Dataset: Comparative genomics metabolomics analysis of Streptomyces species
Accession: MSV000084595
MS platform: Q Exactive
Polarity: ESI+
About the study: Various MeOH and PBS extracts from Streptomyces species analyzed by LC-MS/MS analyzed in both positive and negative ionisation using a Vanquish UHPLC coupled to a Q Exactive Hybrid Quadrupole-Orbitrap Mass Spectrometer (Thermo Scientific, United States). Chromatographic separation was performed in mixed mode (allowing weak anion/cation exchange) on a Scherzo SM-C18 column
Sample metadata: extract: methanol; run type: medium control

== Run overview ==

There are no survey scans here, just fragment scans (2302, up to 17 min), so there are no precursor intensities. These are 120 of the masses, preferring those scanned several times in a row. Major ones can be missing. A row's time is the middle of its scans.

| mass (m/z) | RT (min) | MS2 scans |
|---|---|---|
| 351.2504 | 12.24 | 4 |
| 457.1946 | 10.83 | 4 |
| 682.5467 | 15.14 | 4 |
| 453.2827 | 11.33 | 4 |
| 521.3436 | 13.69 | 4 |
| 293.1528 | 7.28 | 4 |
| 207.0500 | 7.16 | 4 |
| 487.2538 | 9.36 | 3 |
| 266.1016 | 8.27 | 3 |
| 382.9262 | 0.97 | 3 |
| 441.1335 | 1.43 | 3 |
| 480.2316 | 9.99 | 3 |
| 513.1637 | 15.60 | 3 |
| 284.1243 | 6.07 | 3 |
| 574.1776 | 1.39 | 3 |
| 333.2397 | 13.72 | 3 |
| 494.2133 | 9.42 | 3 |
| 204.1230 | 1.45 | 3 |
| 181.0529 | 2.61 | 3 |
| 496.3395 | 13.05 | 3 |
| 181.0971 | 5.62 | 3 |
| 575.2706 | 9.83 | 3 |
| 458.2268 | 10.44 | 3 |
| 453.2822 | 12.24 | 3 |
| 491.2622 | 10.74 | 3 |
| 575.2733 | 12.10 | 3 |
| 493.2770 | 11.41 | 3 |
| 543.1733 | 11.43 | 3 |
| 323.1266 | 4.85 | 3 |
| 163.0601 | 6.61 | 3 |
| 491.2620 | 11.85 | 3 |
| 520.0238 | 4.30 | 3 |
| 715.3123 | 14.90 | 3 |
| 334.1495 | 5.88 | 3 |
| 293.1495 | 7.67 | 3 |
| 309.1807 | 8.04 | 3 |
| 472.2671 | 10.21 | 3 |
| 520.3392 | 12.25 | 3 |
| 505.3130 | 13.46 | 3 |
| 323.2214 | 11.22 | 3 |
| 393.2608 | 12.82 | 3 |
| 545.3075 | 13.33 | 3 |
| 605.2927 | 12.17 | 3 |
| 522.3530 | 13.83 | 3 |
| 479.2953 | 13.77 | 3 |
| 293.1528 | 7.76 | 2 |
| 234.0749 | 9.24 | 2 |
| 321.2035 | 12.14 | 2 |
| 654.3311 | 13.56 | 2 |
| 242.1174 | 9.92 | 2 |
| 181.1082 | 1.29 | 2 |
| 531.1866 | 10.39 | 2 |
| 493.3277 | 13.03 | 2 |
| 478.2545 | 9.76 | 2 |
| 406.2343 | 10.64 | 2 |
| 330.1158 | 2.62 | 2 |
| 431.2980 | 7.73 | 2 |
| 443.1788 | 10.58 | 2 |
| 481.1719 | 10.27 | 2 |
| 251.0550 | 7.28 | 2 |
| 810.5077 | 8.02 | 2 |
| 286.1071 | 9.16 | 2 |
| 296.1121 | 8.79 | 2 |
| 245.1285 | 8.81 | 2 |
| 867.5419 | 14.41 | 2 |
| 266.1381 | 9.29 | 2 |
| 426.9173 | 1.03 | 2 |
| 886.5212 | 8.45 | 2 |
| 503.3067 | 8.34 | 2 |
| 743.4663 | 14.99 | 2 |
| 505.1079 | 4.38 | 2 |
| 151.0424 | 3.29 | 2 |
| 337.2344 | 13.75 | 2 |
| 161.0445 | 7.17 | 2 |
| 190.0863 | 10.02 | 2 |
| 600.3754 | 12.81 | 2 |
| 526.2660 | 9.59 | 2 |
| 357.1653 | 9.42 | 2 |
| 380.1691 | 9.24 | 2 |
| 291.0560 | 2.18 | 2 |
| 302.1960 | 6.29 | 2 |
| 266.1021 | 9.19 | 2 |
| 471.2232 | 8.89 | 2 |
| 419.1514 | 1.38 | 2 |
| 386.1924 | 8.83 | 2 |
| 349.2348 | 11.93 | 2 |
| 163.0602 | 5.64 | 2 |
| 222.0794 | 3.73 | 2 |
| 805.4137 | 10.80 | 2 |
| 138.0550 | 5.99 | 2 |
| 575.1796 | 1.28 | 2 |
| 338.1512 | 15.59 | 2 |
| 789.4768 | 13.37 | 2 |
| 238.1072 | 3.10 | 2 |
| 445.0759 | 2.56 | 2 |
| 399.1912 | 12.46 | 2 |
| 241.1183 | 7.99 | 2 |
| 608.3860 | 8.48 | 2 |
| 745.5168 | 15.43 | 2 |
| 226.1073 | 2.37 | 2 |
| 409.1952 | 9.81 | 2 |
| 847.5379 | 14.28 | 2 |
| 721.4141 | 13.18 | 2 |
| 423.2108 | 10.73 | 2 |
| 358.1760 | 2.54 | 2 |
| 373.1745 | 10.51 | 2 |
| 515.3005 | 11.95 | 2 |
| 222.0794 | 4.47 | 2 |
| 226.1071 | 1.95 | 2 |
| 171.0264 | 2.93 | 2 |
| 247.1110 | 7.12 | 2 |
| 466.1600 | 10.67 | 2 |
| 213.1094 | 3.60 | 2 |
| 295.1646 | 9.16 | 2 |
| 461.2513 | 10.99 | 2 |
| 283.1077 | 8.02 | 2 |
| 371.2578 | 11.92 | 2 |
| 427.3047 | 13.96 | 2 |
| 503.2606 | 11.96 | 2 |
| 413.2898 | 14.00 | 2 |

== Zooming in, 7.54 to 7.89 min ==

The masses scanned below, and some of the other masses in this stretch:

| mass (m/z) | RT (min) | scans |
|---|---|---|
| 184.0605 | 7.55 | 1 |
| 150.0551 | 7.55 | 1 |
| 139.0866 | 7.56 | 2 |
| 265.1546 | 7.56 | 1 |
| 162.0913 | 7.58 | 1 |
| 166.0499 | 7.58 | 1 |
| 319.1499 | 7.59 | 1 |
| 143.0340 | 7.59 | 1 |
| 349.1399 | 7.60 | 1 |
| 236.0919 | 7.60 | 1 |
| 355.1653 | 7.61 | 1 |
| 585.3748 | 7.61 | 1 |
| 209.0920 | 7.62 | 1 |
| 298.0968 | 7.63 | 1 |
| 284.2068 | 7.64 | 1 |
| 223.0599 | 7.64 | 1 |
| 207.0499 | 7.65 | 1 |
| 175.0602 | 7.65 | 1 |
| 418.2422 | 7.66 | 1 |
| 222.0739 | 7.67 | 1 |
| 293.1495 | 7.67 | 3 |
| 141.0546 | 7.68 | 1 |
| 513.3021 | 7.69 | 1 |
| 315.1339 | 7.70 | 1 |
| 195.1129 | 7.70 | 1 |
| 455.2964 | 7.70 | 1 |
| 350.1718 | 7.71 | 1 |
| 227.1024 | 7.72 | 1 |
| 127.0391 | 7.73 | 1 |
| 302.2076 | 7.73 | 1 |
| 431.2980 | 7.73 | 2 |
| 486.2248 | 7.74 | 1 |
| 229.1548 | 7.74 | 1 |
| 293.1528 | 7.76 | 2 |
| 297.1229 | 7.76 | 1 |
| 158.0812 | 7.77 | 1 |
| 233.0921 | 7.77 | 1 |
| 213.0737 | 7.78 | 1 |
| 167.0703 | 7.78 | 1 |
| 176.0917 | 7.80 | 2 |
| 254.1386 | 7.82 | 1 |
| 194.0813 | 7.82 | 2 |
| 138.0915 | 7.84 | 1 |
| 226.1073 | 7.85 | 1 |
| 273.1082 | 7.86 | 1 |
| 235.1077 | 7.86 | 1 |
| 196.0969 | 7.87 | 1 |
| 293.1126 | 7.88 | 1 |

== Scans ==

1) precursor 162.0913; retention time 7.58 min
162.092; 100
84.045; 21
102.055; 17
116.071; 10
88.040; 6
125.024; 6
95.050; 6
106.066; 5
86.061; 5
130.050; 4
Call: C10H12NO+; most likely C10H11NO as [M+H]+. No structure assigned.
Peak assignments: 84.045 = C4H6NO+ loss of C6H6; 86.061 = C4H8NO+ loss of C6H4; 95.050 = C6H7O+ loss of C4H5N; 106.066 = C7H8N+ loss of C3H4O; 162.092 = C10H12NO+ precursor

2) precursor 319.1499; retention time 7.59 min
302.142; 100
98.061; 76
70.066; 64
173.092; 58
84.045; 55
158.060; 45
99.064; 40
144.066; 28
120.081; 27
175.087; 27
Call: Best ion formula, uncertain: C13H23N2O7+.
Peak assignments: 70.066 = C4H8N+; 84.045 = C4H6NO+; 98.061 = C5H8NO+; 120.081 = C8H10N+ loss of C5H13NO7; 144.066 = C6H10NO3+ loss of C7H13NO4; 158.060 = C10H8NO+; 173.092 = C7H13N2O3+ loss of C6H10O4; 175.087 = C10H11N2O+

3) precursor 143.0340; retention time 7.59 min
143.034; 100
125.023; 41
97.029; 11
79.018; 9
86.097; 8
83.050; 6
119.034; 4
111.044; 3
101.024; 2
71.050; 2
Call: C6H7O4+ fits the precursor's mass; [M+H]+ of C6H6O4. Structure not assigned.
Peak assignments: 71.050 = C4H7O+ loss of C2O3; 79.018 = C5H3O+ loss of CH2O2 + H2O; 97.029 = C5H5O2+ loss of CH2O2; 101.024 = C4H5O3+ loss of C2H2O; 125.023 = C6H5O3+ loss of H2O; 143.034 = C6H7O4+ precursor

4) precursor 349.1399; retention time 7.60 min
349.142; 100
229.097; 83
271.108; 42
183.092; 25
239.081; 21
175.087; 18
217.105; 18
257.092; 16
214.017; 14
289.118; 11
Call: Tentative formulas, best first: C17H21N2O6+ 0.29.

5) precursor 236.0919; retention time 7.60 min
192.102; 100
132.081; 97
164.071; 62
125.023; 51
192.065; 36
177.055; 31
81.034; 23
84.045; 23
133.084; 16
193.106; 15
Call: Ion formula C12H14NO4+; adduct and structure open.
Peak assignments: 81.034 = C5H5O+ loss of C7H9NO3; 84.045 = C4H6NO+ loss of C8H8O3; 125.023 = C6H5O3+ loss of C6H9NO; 132.081 = C9H10N+ loss of C3H4O4; 164.071 = C9H10NO2+ loss of C3H4O2; 177.055 = C10H9O3+ loss of C2H5NO; 192.065 = C10H10NO3+ loss of C2H4O; 192.102 = C11H14NO2+ loss of CO2

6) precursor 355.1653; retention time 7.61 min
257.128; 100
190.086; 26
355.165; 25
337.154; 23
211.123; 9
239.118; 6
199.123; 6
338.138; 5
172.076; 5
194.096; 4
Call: C20H23N2O4+; most likely C20H22N2O4 as [M+H]+. No structure assigned.
Peak assignments: 172.076 = C11H10NO+ loss of C9H13NO3; 190.086 = C11H12NO2+ loss of C9H11NO2; 194.096 = C14H12N+ loss of C6H11NO4; 199.123 = C13H15N2+ loss of C7H8O4; 211.123 = C14H15N2+ loss of C6H8O4; 239.118 = C15H15N2O+ loss of C5H8O3; 257.128 = C15H17N2O2+ loss of C5H6O2; 337.154 = C20H21N2O3+ loss of H2O; 338.138 = C20H20NO4+ loss of NH3; 355.165 = C20H23N2O4+ precursor
Structure candidates for C20H22N2O4 [M+H]+, most likely first: CC1=C(C=O)C2CC3NC(CC34C(=O)N(C)c3ccccc34)C2(O)CO1: 7%; CC(=O)C1=COCC2(O)C3CC4(C(=O)N(C)c5ccccc54)C(CC12)N3: 3%; not listed: 90%

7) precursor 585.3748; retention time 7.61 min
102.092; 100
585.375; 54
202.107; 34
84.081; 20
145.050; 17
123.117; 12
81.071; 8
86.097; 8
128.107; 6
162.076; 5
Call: Best ion formula, uncertain: C30H53N2O9+.
Peak assignments: 81.071 = C6H9+; 84.081 = C5H10N+; 86.097 = C5H12N+; 102.092 = C5H12NO+; 123.117 = C9H15+; 128.107 = C7H14NO+; 145.050 = C6H9O4+; 162.076 = C6H12NO4+; 202.107 = C9H16NO4+; 585.375 = C30H53N2O9+ precursor
Structure candidates for C30H52N2O9 [M+H]+, most likely first: CC1(C)CC(OC(=O)CCC(=O)OC2CC(C)(C)N(CCOC(=O)CCC(=O)O)C(C)(C)C2)CC(C)(C)N1CCO (in silico): 10%; not listed: 90%

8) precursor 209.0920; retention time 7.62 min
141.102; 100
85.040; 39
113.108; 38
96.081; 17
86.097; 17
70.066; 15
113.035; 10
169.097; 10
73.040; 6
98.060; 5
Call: Best ion formula, uncertain: C10H13N2O3+.
Peak assignments: 70.066 = C4H8N+ loss of C6H5NO3; 73.040 = C2H5N2O+ loss of C8H8O2; 85.040 = C3H5N2O+ loss of C7H8O2; 96.081 = C6H10N+ loss of C4H3NO3; 98.060 = C5H8NO+ loss of C5H5NO2; 113.035 = C4H5N2O2+ loss of C6H8O

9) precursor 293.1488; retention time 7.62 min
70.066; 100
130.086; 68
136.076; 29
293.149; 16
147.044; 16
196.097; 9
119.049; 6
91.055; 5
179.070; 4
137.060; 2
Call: C15H21N2O4+; most likely C15H20N2O4 as [M+H]+. No structure assigned.
Peak assignments: 70.066 = C4H8N+; 91.055 = C7H7+; 119.049 = C8H7O+ loss of C7H14N2O3; 130.086 = C6H12NO2+ loss of C9H9NO2; 136.076 = C8H10NO+ loss of C7H11NO3; 147.044 = C9H7O2+ loss of C6H14N2O2; 196.097 = C10H14NO3+ loss of C5H7NO; 293.149 = C15H21N2O4+ precursor

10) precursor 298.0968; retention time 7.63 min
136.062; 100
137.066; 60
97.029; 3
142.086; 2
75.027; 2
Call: Best structure, with high confidence: 5'-methylthioadenosine, CSCC1OC(n2cnc3c(N)ncnc32)C(O)C1O (C11H15N5O3S, [M+H]+).
Peak assignments: 136.062 = C5H6N5+ protonated adenine
Structure candidates for C11H15N5O3S [M+H]+, most likely first: 5'-methylthioadenosine, CSCC1OC(n2cnc3c(N)ncnc32)C(O)C1O: 90%; not listed: 10%

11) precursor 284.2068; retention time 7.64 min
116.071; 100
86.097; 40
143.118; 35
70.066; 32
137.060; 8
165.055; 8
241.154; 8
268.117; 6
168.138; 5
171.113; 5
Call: Ion formula C12H30NO6+; adduct and structure open. Likely class: Organooxygen compounds. A better scan would help confirm this.
Peak assignments: 137.060 = C8H9O2+; 168.138 = C10H18NO+

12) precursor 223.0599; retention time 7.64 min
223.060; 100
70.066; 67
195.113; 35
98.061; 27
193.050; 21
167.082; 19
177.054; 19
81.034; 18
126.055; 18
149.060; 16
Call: Mass differences fit CH2O to 193.050, CH2O2 to 177.054, C2H2O3 to 149.060. By mass alone: 81.034 C5H5O+.

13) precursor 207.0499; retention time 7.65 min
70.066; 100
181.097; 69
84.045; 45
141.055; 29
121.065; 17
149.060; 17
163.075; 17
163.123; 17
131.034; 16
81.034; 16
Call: By mass alone: 141.055 C7H9O3+, 131.034 C5H7O4+, 84.045 C4H6NO+. Often a marker: 84.045 (glutamate or glutamine fragment); isomers are possible.

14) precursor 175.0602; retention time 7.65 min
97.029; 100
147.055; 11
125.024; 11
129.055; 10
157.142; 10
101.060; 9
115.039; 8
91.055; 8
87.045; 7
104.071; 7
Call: Ion formula C7H11O5+; adduct and structure open.
Peak assignments: 87.045 = C4H7O2+ loss of C3H4O3; 97.029 = C5H5O2+ loss of C2H6O3; 101.060 = C5H9O2+ loss of C2H2O3; 115.039 = C5H7O3+ loss of C2H4O2; 125.024 = C6H5O3+; 129.055 = C6H9O3+ loss of CH2O2

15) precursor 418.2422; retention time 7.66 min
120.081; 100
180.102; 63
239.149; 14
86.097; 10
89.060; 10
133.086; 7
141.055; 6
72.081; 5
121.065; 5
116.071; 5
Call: Best ion formula, uncertain: C19H33N5NaO4+. Another ion of the same compound would help confirm this.
Peak assignments: 72.081 = C4H10N+; 86.097 = C5H12N+; 116.071 = C5H10NO2+; 120.081 = C8H10N+; 121.065 = C8H9O+; 141.055 = C7H9O3+; 180.102 = C10H14NO2+; 239.149 = C9H20N4NaO2+ loss of C10H13NO2

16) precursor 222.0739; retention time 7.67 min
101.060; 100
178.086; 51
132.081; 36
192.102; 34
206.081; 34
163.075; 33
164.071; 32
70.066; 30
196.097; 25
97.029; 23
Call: Ion formula C9H13NNaO4+; adduct and structure open. Another ion of the same compound would help confirm this.
Peak assignments: 70.066 = C4H8N+ loss of C5H5NaO4; 97.029 = C5H5O2+ loss of C4H8NNaO2; 101.060 = C5H9O2+ loss of C4H4NNaO2; 164.071 = C9H10NO2+

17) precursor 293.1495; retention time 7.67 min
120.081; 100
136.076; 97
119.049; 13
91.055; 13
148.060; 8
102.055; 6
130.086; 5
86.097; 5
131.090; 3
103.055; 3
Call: Ion formula C15H21N2O4+; adduct and structure open.
Peak assignments: 86.097 = C5H12N+; 91.055 = C7H7+; 102.055 = C4H8NO2+ loss of C11H13NO2; 119.049 = C8H7O+ loss of C7H14N2O3; 120.081 = C8H10N+ loss of C7H11NO4; 130.086 = C6H12NO2+ loss of C9H9NO2; 136.076 = C8H10NO+ loss of C7H11NO3; 148.060 = C5H10NO4+ loss of C10H11N
Structure candidates for C15H20N2O4 [M+H]+, most likely first: NC(Cc1ccc(O)cc1)C(=O)NC1(C(=O)O)CCCC1: 10%; not listed: 90%

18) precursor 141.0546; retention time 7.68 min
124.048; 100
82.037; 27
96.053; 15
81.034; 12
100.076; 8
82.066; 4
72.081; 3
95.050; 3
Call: C7H9O3+; most likely C7H8O3 as [M+H]+. No structure assigned. Some main peaks are unassigned, so the spectrum may be mixed.

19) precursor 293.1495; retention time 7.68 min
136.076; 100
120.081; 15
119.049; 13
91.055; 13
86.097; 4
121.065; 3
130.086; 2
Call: C15H21N2O4+; most likely C15H20N2O4 as [M+H]+. No structure assigned. Likely class: Carboxylic acids and derivatives.
Peak assignments: 86.097 = C5H12N+; 91.055 = C7H7+; 119.049 = C8H7O+ loss of C7H14N2O3; 120.081 = C8H10N+ loss of C7H11NO4; 136.076 = C8H10NO+ loss of C7H11NO3

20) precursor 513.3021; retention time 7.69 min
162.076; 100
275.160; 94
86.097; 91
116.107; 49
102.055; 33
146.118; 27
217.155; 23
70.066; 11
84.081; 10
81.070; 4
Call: Best ion formula, uncertain: C23H41N6O7+. The call may need more than this one scan.
Peak assignments: 70.066 = C4H8N+; 81.070 = C6H9+; 84.081 = C5H10N+; 86.097 = C5H12N+; 102.055 = C4H8NO2+; 116.107 = C6H14NO+; 146.118 = C7H16NO2+; 162.076 = C6H12NO4+; 217.155 = C10H21N2O3+; 275.160 = C12H23N2O5+

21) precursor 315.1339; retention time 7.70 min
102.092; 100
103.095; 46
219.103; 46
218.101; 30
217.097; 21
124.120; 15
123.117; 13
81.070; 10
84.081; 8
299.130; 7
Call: C17H19N2O4+; most likely C17H18N2O4 as [M+H]+. No structure assigned.
Peak assignments: 81.070 = C6H9+; 84.081 = C5H10N+; 102.092 = C5H12NO+; 123.117 = C9H15+ loss of C8H4N2O4; 217.097 = C12H13N2O2+ loss of C5H6O2; 219.103 = C13H15O3+ loss of C4H4N2O
Structure candidates for C17H18N2O4 [M+H]+, most likely first: O=C(NCC1CCCO1)c1c(O)c2cccc3c2n(c1=O)CC3: 19%; O=C(NCC1CCCO1)c1c(O)n2c3c(cccc3c1=O)CC2: 19%; not listed: 62%

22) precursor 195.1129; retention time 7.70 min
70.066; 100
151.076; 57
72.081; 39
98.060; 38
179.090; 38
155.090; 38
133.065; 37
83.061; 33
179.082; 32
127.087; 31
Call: Best ion formula, uncertain: C10H15N2O2+.
Peak assignments: 70.066 = C4H8N+ loss of C6H7NO2; 72.081 = C4H10N+ loss of C6H5NO2; 83.061 = C4H7N2+ loss of C6H8O2; 98.060 = C5H8NO+ loss of C5H7NO; 127.087 = C6H11N2O+ loss of C4H4O; 133.065 = C9H9O+ loss of CH6N2O; 151.076 = C9H11O2+ loss of CH4N2; 179.082 = C9H11N2O2+ loss of CH4

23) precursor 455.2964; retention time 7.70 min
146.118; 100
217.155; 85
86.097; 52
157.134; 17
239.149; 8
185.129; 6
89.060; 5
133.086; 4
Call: Tentative formulas, best first: C20H43N2O9+ 0.83. Assuming C20H43N2O9+: peaks explained: 239.149 C10H23O6+, 217.155 C10H21N2O3+, 185.129 C9H17N2O2+, 157.134 C8H17N2O+, 146.118 C7H16NO2+, 89.060 C4H9O2+, 86.097 C5H12N+.

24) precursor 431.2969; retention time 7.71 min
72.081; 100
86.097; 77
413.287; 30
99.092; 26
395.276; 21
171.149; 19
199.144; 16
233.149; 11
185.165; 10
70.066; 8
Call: Mass differences fit H2O to 413.287, 2 H2O to 395.276. By mass alone: 171.149 C9H19N2O+, 99.092 C5H11N2+, 86.097 C5H12N+. Often a marker: 86.097 (leucine or isoleucine immonium); isomers are possible.

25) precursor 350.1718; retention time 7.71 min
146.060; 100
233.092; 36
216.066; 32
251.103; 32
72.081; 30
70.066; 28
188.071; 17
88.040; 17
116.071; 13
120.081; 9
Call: C17H24N3O5+; most likely C17H23N3O5 as [M+H]+. No structure assigned.
Peak assignments: 70.066 = C4H8N+; 72.081 = C4H10N+; 88.040 = C3H6NO2+; 116.071 = C5H10NO2+; 120.081 = C8H10N+; 146.060 = C9H8NO+; 188.071 = C11H10NO2+ loss of C6H14N2O3; 216.066 = C12H10NO3+ loss of C5H14N2O2; 233.092 = C12H13N2O3+ loss of C5H11NO2; 251.103 = C12H15N2O4+ loss of C5H9NO

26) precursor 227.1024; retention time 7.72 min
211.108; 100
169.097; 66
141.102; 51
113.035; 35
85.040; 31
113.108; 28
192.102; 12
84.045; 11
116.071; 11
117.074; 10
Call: C10H15N2O4+; most likely C10H14N2O4 as [M+H]+. No structure assigned.
Peak assignments: 84.045 = C4H6NO+ loss of C6H9NO3; 85.040 = C3H5N2O+ loss of C7H10O3; 113.035 = C4H5N2O2+ loss of C6H10O2; 113.108 = C6H13N2+ loss of C4H2O4; 116.071 = C5H10NO2+ loss of C5H5NO2; 141.102 = C7H13N2O+ loss of C3H2O3; 169.097 = C8H13N2O2+ loss of C2H2O2

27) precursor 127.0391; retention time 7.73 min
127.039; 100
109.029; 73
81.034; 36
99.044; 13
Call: Ion formula C6H7O3+; adduct and structure open.
Peak assignments: 81.034 = C5H5O+ loss of CH2O2; 99.044 = C5H7O2+ loss of CO; 109.029 = C6H5O2+ loss of H2O; 127.039 = C6H7O3+ precursor

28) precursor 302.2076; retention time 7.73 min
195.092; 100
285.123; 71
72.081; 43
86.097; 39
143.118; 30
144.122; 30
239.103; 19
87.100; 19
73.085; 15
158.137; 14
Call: C14H28N3O4+; most likely C14H27N3O4 as [M+H]+. No structure assigned. Some main peaks are unassigned, so the spectrum may be mixed.

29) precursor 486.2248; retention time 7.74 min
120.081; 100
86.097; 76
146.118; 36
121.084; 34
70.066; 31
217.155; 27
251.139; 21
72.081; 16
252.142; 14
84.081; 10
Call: By mass alone: 146.118 C7H16NO2+, 120.081 C8H10N+, 86.097 C5H12N+. Often a marker: 120.081 (phenylalanine immonium), 86.097 (leucine or isoleucine immonium); isomers are possible.

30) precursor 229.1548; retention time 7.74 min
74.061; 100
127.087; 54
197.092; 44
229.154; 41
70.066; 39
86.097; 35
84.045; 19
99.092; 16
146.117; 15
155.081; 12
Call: Best ion formula, uncertain: C11H21N2O3+.
Peak assignments: 70.066 = C4H8N+ loss of C7H13NO3; 74.061 = C3H8NO+ loss of C8H13NO2; 84.045 = C4H6NO+ loss of C7H15NO2; 86.097 = C5H12N+ loss of C6H9NO3; 99.092 = C5H11N2+ loss of C6H10O3; 127.087 = C6H11N2O+ loss of C5H10O2; 146.117 = C7H16NO2+ loss of C4H5NO; 155.081 = C7H11N2O2+ loss of C4H10O; 229.154 = C11H21N2O3+ precursor

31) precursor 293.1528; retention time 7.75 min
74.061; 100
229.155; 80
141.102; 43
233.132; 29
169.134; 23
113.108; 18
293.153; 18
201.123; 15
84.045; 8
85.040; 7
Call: C12H25N2O4S+; most likely C12H24N2O4S as [M+H]+. No structure assigned.
Peak assignments: 74.061 = C3H8NO+; 84.045 = C4H6NO+; 85.040 = C3H5N2O+; 113.108 = C6H13N2+ loss of C6H12O4S; 141.102 = C7H13N2O+ loss of C5H12O3S; 169.134 = C9H17N2O+ loss of C3H8O3S; 201.123 = C9H17N2O3+ loss of C3H8OS; 229.155 = C11H21N2O3+ loss of CH4OS; 233.132 = C10H21N2O2S+ loss of C2H4O2; 293.153 = C12H25N2O4S+ precursor

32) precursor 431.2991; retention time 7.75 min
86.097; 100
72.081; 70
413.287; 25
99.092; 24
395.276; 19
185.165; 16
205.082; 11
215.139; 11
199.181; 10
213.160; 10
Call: By mass alone: 99.092 C5H11N2+, 86.097 C5H12N+. Often a marker: 86.097 (leucine or isoleucine immonium); isomers are possible.

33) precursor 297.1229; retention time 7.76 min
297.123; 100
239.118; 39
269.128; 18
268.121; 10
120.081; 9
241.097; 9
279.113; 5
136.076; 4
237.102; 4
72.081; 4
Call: Best ion formula, uncertain: C17H17N2O3+.
Peak assignments: 72.081 = C4H10N+; 120.081 = C8H10N+ loss of C9H7NO3; 136.076 = C8H10NO+ loss of C9H7NO2; 237.102 = C15H13N2O+ loss of C2H4O2; 239.118 = C15H15N2O+ loss of C2H2O2; 241.097 = C14H13N2O2+ loss of C3H4O; 268.121 = C16H16N2O2+•; 269.128 = C16H17N2O2+ loss of CO; 279.113 = C17H15N2O2+ loss of H2O; 297.123 = C17H17N2O3+ precursor

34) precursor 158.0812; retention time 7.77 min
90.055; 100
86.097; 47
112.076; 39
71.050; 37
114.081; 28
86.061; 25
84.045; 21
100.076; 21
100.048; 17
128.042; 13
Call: C7H12NO3+; most likely C7H11NO3 as [M+H]+. No structure assigned.
Peak assignments: 71.050 = C4H7O+ loss of C3H5NO2; 84.045 = C4H6NO+ loss of C3H6O2; 86.061 = C4H8NO+ loss of C3H4O2; 86.097 = C5H12N+ loss of C2O3; 90.055 = C3H8NO2+ loss of C4H4O; 100.076 = C5H10NO+ loss of C2H2O2; 112.076 = C6H10NO+ loss of CH2O2

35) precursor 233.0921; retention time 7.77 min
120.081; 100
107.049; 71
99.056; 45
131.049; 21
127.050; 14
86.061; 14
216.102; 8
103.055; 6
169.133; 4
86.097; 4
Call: Ion formula C12H13N2O3+; adduct and structure open.
Peak assignments: 86.061 = C4H8NO+ loss of C8H5NO2; 99.056 = C4H7N2O+ loss of C8H6O2; 103.055 = C8H7+ loss of C4H6N2O3; 107.049 = C7H7O+ loss of C5H6N2O2; 120.081 = C8H10N+ loss of C4H3NO3; 127.050 = C5H7N2O2+ loss of C7H6O; 131.049 = C9H7O+ loss of C3H6N2O2

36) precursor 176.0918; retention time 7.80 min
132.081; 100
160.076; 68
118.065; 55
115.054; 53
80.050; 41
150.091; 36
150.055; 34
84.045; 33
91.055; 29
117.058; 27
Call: C7H14NO4+; most likely C7H13NO4 as [M+H]+. No structure assigned. Some main peaks are unassigned, so the spectrum may be mixed.

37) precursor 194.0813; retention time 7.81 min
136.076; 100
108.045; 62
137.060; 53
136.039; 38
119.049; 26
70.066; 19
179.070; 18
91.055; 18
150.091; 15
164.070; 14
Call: Ion formula C10H12NO3+; adduct and structure open.
Peak assignments: 70.066 = C4H8N+ loss of C6H4O3; 91.055 = C7H7+ loss of C3H5NO3; 108.045 = C6H6NO+ loss of C4H6O2; 119.049 = C8H7O+ loss of C2H5NO2; 136.039 = C7H6NO2+ loss of C3H6O; 136.076 = C8H10NO+ loss of C2H2O2; 137.060 = C8H9O2+ loss of C2H3NO; 150.091 = C9H12NO+ loss of CO2; 164.070 = C9H10NO2+ loss of CH2O

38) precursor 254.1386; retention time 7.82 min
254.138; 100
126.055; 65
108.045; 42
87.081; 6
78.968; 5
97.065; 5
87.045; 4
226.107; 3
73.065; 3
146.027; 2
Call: Ion formula C13H20NO4+; adduct and structure open.
Peak assignments: 87.045 = C4H7O2+ loss of C9H13NO2; 87.081 = C5H11O+ loss of C8H9NO3; 97.065 = C6H9O+ loss of C7H11NO3; 108.045 = C6H6NO+ loss of C7H14O3; 126.055 = C6H8NO2+ loss of C7H12O2; 226.107 = C11H16NO4+ loss of C2H4; 254.138 = C13H20NO4+ precursor

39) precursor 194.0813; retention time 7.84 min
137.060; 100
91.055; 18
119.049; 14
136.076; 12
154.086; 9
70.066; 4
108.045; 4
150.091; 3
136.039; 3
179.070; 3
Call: Ion formula C10H12NO3+; adduct and structure open.
Peak assignments: 70.066 = C4H8N+ loss of C6H4O3; 91.055 = C7H7+ loss of C3H5NO3; 119.049 = C8H7O+ loss of C2H5NO2; 136.076 = C8H10NO+ loss of C2H2O2; 137.060 = C8H9O2+ loss of C2H3NO

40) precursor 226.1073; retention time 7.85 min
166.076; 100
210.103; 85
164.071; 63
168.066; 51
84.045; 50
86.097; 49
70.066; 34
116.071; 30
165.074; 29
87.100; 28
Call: Ion formula C11H16NO4+; adduct and structure open. A better scan would help confirm this.
Peak assignments: 70.066 = C4H8N+ loss of C7H8O4; 84.045 = C4H6NO+ loss of C7H10O3; 86.097 = C5H12N+ loss of C6H4O4; 116.071 = C5H10NO2+ loss of C6H6O2; 164.071 = C9H10NO2+ loss of C2H6O2; 168.066 = C8H10NO3+ loss of C3H6O

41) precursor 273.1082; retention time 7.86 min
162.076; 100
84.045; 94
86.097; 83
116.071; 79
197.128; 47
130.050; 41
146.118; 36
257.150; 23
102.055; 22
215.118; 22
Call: C11H17N2O6+; most likely C11H16N2O6 as [M+H]+. No structure assigned. Likely class: Carboxylic acids and derivatives.
Peak assignments: 84.045 = C4H6NO+ loss of C7H11NO5; 86.097 = C5H12N+ loss of C6H5NO6; 102.055 = C4H8NO2+ loss of C7H9NO4; 116.071 = C5H10NO2+ loss of C6H7NO4; 130.050 = C5H8NO3+ loss of C6H9NO3; 162.076 = C6H12NO4+ loss of C5H5NO2

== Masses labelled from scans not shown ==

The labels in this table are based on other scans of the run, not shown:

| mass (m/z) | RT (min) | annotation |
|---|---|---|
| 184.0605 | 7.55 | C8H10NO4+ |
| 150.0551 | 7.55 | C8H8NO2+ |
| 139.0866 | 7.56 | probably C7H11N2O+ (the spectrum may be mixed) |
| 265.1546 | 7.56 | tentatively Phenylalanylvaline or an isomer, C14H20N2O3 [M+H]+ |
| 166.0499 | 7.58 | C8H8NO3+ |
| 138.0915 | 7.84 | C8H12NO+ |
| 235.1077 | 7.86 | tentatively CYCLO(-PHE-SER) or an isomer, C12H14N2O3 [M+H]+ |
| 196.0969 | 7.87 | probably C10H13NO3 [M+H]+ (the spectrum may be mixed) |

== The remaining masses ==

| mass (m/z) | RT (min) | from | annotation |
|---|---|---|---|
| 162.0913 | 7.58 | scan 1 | probably C10H11NO [M+H]+ |
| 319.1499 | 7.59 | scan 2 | tentatively C13H23N2O7+ |
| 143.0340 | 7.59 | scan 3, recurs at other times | probably C6H6O4 [M+H]+ (perhaps background, or a peak's tail) |
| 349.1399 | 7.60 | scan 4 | no label |
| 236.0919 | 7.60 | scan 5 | C12H14NO4+ |
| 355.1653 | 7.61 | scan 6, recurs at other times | probably C20H22N2O4 [M+H]+ (perhaps background, or a peak's tail) |
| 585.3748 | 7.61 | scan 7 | tentatively C30H53N2O9+ |
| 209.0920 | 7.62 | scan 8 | tentatively C10H13N2O3+ |
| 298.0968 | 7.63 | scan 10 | 5'-methylthioadenosine, C11H15N5O3S [M+H]+ |
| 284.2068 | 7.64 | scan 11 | probably C12H30NO6+ |
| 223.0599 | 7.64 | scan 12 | no label |
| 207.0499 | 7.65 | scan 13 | no label |
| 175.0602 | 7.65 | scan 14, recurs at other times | C7H11O5+ (perhaps background, or a peak's tail) |
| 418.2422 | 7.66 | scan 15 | tentatively C19H33N5NaO4+ |
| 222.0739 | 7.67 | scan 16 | probably C9H13NNaO4+ |
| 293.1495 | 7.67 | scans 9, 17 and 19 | probably C15H20N2O4 [M+H]+ |
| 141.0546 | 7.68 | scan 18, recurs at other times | probably C7H8O3 [M+H]+ (the spectrum may be mixed) (perhaps background, or a peak's tail) |
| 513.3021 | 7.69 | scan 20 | tentatively C23H41N6O7+ |
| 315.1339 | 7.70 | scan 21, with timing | probably C17H18N2O4 [M+H]+, though it may just be [M+Na]+ of the molecule that gives 293.1528 (C12H24N2O4S) |
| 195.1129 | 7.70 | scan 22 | tentatively C10H15N2O2+ |
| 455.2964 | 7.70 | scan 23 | no label |
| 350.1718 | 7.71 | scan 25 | probably C17H23N3O5 [M+H]+ |
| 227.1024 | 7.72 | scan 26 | probably C10H14N2O4 [M+H]+ |
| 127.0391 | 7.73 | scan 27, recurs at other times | C6H7O3+ (perhaps background, or a peak's tail) |
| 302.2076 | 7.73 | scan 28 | probably C14H27N3O4 [M+H]+ (the spectrum may be mixed) |
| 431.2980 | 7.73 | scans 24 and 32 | no label |
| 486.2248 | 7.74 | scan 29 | no label |
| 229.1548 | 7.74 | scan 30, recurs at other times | tentatively C11H21N2O3+ (perhaps background, or a peak's tail) |
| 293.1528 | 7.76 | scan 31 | probably C12H24N2O4S [M+H]+ |
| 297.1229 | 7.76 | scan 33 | tentatively C17H17N2O3+ |
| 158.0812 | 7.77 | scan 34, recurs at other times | probably C7H11NO3 [M+H]+ (perhaps background, or a peak's tail) |
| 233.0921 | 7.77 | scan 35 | C12H13N2O3+ |
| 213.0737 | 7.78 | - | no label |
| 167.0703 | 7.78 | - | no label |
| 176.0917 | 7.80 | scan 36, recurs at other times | probably C7H13NO4 [M+H]+ (the spectrum may be mixed) (perhaps background, or a peak's tail) |
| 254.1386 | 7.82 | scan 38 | C13H20NO4+ |
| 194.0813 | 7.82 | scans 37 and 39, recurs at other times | C10H12NO3+ (perhaps background, or a peak's tail) |
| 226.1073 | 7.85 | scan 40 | probably C11H16NO4+ |
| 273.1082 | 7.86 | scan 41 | probably C11H16N2O6 [M+H]+ |
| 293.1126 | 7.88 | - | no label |